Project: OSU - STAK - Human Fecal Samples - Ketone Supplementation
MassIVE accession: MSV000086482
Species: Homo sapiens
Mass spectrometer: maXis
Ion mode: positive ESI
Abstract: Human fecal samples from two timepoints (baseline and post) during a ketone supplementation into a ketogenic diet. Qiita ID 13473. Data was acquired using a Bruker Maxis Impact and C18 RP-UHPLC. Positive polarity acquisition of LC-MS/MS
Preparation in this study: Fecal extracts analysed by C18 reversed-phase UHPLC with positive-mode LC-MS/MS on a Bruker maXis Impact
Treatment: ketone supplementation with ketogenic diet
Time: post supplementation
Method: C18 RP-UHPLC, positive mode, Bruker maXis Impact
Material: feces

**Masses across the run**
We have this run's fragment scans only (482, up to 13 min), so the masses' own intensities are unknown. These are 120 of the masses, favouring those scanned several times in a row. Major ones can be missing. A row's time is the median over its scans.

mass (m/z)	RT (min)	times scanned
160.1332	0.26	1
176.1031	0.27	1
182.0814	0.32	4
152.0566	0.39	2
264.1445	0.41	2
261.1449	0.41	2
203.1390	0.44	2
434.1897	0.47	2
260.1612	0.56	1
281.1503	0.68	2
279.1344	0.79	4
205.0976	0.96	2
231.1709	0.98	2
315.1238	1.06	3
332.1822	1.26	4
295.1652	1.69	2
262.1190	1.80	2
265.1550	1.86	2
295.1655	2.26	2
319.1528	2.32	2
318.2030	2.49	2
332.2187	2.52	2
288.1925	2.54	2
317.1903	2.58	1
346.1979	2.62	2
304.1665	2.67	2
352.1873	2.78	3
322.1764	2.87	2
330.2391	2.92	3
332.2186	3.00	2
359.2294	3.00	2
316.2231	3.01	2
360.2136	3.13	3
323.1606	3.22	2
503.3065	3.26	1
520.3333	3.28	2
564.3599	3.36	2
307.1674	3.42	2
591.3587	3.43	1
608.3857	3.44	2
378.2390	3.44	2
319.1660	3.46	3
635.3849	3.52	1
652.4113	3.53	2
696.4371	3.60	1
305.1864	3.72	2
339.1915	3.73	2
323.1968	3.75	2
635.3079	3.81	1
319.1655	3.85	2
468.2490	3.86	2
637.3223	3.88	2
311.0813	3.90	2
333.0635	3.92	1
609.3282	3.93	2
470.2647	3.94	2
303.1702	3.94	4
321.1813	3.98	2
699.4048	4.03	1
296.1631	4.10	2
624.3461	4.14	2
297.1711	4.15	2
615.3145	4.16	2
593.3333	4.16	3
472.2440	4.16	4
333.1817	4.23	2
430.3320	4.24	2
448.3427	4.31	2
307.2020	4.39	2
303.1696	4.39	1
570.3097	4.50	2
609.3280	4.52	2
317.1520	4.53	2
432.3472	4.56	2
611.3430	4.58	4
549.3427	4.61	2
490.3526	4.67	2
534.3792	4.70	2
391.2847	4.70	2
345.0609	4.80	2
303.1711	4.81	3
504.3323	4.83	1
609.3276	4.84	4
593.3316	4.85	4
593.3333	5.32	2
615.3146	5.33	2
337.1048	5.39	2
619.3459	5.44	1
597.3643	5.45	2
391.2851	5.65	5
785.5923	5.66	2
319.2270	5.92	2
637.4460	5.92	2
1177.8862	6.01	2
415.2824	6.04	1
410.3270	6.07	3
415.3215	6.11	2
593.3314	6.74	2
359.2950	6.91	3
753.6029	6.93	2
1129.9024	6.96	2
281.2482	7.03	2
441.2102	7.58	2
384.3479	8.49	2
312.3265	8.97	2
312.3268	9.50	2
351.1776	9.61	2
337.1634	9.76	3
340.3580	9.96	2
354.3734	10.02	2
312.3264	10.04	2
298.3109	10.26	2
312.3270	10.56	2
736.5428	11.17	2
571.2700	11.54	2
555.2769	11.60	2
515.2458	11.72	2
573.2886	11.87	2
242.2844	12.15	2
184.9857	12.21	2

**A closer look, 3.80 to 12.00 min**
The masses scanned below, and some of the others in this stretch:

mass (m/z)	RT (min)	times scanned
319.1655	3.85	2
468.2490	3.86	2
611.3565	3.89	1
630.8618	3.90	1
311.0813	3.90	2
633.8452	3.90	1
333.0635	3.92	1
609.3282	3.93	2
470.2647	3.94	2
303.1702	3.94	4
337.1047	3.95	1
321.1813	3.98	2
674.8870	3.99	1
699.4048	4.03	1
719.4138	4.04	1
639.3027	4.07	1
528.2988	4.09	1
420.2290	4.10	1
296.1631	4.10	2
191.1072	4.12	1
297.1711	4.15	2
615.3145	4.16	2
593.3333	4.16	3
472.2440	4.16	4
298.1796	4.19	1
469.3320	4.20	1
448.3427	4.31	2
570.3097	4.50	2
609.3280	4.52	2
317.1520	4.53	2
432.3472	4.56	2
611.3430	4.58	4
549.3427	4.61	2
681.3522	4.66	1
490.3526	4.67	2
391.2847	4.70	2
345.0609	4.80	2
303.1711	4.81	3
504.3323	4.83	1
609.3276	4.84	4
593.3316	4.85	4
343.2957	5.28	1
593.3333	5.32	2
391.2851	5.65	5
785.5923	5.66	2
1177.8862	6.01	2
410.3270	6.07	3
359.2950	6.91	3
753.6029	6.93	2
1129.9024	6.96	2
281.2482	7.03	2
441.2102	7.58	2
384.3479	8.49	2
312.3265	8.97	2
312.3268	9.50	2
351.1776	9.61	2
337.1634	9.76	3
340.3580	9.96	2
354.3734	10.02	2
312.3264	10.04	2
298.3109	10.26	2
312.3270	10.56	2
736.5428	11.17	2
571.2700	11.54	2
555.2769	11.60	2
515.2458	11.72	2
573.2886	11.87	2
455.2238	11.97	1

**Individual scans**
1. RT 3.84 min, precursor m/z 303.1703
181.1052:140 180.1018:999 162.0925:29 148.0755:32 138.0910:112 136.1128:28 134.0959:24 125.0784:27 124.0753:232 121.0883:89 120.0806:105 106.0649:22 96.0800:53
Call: Best ion formula, uncertain: C17H23N2O3+.

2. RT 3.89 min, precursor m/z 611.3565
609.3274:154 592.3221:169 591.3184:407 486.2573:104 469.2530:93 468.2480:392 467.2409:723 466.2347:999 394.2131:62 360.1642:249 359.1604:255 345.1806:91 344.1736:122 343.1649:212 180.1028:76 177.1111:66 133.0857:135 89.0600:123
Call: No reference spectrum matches. No confident formula. Fragments with one fitting formula: 133.0857 C6H13O3+, 89.0600 C4H9O2+.

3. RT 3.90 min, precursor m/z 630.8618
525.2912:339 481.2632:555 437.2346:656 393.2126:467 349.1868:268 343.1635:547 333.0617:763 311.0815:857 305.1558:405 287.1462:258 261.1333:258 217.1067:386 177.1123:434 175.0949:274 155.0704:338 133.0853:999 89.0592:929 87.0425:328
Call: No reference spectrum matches. No confident formula. Fragments with one fitting formula: 155.0704 C8H11O3+, 89.0592 C4H9O2+.

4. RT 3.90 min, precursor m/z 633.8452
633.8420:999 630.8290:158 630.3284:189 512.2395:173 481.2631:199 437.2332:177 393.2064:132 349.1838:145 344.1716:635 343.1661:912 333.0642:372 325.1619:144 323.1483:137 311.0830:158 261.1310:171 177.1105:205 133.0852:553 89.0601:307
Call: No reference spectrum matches. No confident formula. Fragments with one fitting formula: 89.0601 C4H9O2+.

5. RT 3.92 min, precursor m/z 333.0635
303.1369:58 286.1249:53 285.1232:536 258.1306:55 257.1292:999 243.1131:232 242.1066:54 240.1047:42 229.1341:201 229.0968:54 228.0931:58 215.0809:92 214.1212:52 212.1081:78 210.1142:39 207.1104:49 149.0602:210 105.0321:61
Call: The ion is C12H14N4NaO4S+. This ion alone may not settle the call. Some main peaks are unassigned, so the spectrum may be mixed.

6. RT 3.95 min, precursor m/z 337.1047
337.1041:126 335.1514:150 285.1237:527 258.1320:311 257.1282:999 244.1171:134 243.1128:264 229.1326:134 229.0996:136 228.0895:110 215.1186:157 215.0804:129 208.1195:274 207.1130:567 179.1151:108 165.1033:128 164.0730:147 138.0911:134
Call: Best ion formula, uncertain: C18H18NaO5+. This ion alone may not settle the call.

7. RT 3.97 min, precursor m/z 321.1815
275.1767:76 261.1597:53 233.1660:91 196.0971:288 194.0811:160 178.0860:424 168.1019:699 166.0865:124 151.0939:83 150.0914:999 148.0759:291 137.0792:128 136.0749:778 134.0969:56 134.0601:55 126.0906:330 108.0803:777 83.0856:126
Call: Likely formula C17H24N2O4 ([M+H]+, ion C17H25N2O4+). This scan alone may not settle the call.

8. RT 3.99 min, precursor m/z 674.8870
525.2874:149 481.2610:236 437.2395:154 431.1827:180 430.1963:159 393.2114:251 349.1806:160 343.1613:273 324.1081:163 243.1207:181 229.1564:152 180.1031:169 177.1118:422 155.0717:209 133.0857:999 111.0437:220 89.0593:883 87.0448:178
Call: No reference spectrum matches. No confident formula. Fragments with one fitting formula: 133.0857 C6H13O3+, 89.0593 C4H9O2+.

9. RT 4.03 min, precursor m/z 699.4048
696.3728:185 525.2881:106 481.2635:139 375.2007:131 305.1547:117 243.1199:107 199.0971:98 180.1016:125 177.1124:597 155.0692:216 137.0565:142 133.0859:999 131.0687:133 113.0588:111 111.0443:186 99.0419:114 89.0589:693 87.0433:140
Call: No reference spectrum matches. No confident formula. Fragments with one fitting formula: 133.0859 C6H13O3+, 111.0443 C6H7O2+, 89.0589 C4H9O2+, 87.0433 C4H7O2+.

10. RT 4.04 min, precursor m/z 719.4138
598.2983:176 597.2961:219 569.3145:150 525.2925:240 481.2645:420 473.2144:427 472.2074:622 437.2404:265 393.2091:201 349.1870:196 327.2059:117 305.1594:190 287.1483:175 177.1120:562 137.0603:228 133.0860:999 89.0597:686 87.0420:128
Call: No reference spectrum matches. No confident formula. Fragments with one fitting formula: 133.0860 C6H13O3+, 89.0597 C4H9O2+.

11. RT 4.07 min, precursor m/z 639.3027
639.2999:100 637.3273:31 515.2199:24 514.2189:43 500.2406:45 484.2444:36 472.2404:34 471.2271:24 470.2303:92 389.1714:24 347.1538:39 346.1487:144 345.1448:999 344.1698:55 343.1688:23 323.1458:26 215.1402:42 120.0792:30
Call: Likely formula C33H42N4O9 ([M+H]+, ion C33H43N4O9+). Likely class: Tetrapyrroles and derivatives.

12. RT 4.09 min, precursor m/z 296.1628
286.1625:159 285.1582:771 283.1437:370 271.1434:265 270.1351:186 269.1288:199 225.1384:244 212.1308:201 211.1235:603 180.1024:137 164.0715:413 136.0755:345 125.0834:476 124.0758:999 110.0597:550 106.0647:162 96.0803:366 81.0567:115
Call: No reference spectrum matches. No confident formula. Fragments with one fitting formula: 136.0755 C8H10NO+, 124.0758 C7H10NO+, 110.0597 C6H8NO+, 106.0647 C7H8N+, 96.0803 C6H10N+.

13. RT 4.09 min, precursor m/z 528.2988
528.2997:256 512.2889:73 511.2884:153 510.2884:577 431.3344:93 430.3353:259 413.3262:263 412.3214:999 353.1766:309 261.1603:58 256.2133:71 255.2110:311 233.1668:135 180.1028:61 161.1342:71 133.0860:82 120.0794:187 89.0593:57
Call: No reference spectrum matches. No confident formula. Precursor loses H2O to 510.2884. Fragments with one fitting formula: 133.0860 C6H13O3+, 89.0593 C4H9O2+.

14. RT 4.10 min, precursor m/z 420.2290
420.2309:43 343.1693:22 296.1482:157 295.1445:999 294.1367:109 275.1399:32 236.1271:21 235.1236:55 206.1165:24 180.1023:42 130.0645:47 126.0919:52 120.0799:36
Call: Best ion formula, uncertain: C25H30N3O3+.

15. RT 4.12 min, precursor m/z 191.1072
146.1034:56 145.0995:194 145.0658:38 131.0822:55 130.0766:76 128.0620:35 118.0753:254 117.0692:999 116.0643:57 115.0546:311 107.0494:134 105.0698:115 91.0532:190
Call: Likely formula C12H14O2 ([M+H]+, ion C12H15O2+). This scan alone may not settle the call.

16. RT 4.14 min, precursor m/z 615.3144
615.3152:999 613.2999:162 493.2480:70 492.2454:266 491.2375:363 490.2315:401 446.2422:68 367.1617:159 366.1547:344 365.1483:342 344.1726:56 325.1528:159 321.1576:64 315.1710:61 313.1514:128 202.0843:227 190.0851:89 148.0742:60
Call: Assigned product ions: 492.2454 C26H35N3NaO5+, 344.1726 C20H23N3NaO+, 321.1576 C18H22N2NaO2+, 202.0843 C10H13NNaO2+, 190.0851 C11H12NO2+. Tentatively Urobilinogen, CCC1=C(C)C(Cc2[nH]c(Cc3[nH]c(CC4NC(=O)C(C)=C4CC)c(C)c3CCC(=O)O)c(CCC(=O)O)c2C)NC1=O (C33H44N4O6, [M+Na]+).
Chance of each structure for C33H44N4O6 [M+Na]+: Urobilinogen, CCC1=C(C)C(Cc2[nH]c(Cc3[nH]c(CC4NC(=O)C(C)=C4CC)c(C)c3CCC(=O)O)c(CCC(=O)O)c2C)NC1=O, p=0.61 | CCC1=C(C)C(Cc2[nH]c(Cc3[nH]c(CC4NC(=O)C(CC)=C4C)c(C)c3CCC(=O)O)c(CCC(=O)O)c2C)NC1=O, p=0.05 | other, p=0.34

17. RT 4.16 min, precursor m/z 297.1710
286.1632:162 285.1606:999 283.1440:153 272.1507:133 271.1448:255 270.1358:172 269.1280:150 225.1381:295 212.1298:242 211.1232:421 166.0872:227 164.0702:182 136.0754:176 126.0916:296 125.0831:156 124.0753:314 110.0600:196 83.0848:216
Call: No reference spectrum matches. No confident formula. Fragments with one fitting formula: 136.0754 C8H10NO+, 124.0753 C7H10NO+, 110.0600 C6H8NO+, 83.0848 C6H11+.

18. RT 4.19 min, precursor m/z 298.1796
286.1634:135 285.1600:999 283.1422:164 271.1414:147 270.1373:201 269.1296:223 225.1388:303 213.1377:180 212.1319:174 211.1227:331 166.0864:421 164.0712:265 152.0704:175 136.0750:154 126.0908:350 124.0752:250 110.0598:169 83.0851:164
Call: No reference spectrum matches. No confident formula. Fragments with one fitting formula: 166.0864 C9H12NO2+, 152.0704 C8H10NO2+, 110.0598 C6H8NO+, 83.0851 C6H11+.

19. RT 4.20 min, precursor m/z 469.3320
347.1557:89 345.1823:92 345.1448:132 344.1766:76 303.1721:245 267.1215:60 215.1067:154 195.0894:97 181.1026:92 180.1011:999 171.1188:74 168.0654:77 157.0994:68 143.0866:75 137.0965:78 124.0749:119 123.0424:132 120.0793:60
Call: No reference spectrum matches. No confident formula. Fragments with one fitting formula: 168.0654 C8H10NO3+, 137.0965 C9H13O+.

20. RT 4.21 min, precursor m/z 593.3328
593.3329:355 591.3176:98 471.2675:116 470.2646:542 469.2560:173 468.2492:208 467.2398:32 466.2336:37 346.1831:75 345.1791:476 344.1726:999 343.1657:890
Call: Elutes with scan 16, and the two masses fit one molecule, C33H44N4O6, as [M+Na]+ there and [M+H]+ here. So this ion is probably C33H45N4O6+.
Chance of each structure for C33H44N4O6 [M+H]+: CCC1=C(C)C(=O)NC1CC1=NC(=Cc2[nH]c(CC3NC(=O)C(CC)C3C)c(C)c2CCC(=O)O)C(CCC(=O)O)=C1C (in silico), p=0.12 | CCC=C(C)C(Cc1[nH]c(C=C2N=C(CC3NC(=O)C(C)=C3CC)C(C)=C2CCC(=O)O)c(CCC(=O)O)c1C)NC=O, p=0.04 | other, p=0.84

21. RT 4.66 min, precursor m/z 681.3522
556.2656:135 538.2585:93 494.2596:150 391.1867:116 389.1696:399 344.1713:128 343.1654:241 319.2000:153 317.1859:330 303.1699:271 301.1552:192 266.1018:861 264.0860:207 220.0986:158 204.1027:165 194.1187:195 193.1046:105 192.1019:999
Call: Best ion formula, uncertain: C36H49N4O9+.

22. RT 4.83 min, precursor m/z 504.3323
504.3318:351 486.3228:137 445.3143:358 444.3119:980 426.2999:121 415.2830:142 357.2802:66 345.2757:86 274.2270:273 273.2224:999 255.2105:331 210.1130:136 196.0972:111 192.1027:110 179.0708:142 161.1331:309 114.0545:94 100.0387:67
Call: Peaks explained: 486.3228 C29H44NO5+, 444.3119 C27H42NO4+, 415.2830 C26H39O4+, 255.2105 C19H27+, 179.0708 C10H11O3+, 161.1331 C12H17+. Likely formula C29H45NO6 ([M+H]+, ion C29H46NO6+).
Chance of each structure for C29H45NO6 [M+H]+: CC(=O)OC1CC(C(=O)O)CNC12OC1CC3C4CCC5CC(O)CCC5(C)C4CCC3(C)C1C2C (in silico), p=0.11 | other, p=0.89

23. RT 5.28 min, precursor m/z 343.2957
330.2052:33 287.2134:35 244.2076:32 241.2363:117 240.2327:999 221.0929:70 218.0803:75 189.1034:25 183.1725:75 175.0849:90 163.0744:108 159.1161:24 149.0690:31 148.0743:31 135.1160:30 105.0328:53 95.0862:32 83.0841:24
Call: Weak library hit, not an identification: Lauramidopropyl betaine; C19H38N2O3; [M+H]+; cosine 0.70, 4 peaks. Candidate ion formulas, none certain: C19H39N2O3+, score 0.38.

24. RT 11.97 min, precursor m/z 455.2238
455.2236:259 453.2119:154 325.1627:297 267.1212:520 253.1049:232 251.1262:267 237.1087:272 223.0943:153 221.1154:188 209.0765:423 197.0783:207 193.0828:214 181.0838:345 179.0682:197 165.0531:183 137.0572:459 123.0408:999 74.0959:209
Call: Assigned ions: 267.1212 C14H19O5+, 123.0408 C5H8NaO2+. Likely formula C21H36O9 ([M+Na]+, ion C21H36NaO9+).

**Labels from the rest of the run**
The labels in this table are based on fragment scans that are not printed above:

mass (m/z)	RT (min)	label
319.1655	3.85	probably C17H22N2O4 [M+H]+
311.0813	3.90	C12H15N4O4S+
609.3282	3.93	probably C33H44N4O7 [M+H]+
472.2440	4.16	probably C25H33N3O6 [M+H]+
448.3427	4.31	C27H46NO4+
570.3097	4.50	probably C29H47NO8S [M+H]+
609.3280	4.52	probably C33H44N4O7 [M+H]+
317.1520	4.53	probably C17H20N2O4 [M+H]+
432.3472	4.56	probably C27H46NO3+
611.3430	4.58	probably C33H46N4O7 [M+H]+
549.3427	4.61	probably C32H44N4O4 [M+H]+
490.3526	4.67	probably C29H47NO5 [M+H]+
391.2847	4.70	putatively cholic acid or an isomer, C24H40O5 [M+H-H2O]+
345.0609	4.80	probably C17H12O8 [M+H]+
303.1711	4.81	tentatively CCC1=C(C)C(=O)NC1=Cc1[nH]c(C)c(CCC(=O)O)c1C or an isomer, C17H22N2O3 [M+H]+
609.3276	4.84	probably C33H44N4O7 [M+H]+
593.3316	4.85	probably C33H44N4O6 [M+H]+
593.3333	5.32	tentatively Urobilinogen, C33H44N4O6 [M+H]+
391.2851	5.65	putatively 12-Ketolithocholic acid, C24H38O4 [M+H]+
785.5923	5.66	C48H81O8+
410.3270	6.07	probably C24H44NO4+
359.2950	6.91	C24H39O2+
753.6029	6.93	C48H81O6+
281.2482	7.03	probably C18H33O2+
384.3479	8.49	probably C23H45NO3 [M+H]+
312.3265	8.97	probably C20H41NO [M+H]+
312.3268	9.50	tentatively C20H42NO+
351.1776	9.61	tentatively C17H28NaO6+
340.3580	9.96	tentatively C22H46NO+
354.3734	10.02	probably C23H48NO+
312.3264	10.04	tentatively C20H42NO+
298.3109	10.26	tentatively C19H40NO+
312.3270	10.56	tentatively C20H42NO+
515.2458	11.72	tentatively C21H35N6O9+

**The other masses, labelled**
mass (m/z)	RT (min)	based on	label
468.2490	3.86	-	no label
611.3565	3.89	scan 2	no label
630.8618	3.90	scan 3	no label
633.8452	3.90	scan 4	no label
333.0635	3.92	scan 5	probably C12H14N4NaO4S+ (the spectrum may be mixed)
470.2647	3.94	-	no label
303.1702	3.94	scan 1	tentatively C17H23N2O3+
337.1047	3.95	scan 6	tentatively C18H18NaO5+
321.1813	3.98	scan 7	probably C17H24N2O4 [M+H]+
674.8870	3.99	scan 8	no label
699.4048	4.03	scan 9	no label
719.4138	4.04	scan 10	no label
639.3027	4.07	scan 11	probably C33H42N4O9 [M+H]+
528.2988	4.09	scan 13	no label
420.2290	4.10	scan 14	tentatively C25H30N3O3+
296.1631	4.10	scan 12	no label
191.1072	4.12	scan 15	probably C12H14O2 [M+H]+
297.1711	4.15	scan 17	no label
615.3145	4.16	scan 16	tentatively Urobilinogen, C33H44N4O6 [M+Na]+
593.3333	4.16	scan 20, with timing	probably [M+H]+ of the molecule that gives 615.3145 (tentatively Urobilinogen)
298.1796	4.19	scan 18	no label
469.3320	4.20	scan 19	no label
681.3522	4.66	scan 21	tentatively C36H49N4O9+
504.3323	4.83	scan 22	probably C29H45NO6 [M+H]+
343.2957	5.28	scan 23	no label
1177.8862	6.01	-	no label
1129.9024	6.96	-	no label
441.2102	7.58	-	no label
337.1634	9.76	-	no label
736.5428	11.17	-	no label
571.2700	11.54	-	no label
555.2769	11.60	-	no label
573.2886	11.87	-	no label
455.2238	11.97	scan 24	probably C21H36O9 [M+Na]+

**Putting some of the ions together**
- At 4.16 min, 2 masses probably come from one molecule, tentatively Urobilinogen (C33H44N4O6): 615.3145 [M+Na]+ and 593.3333 [M+H]+.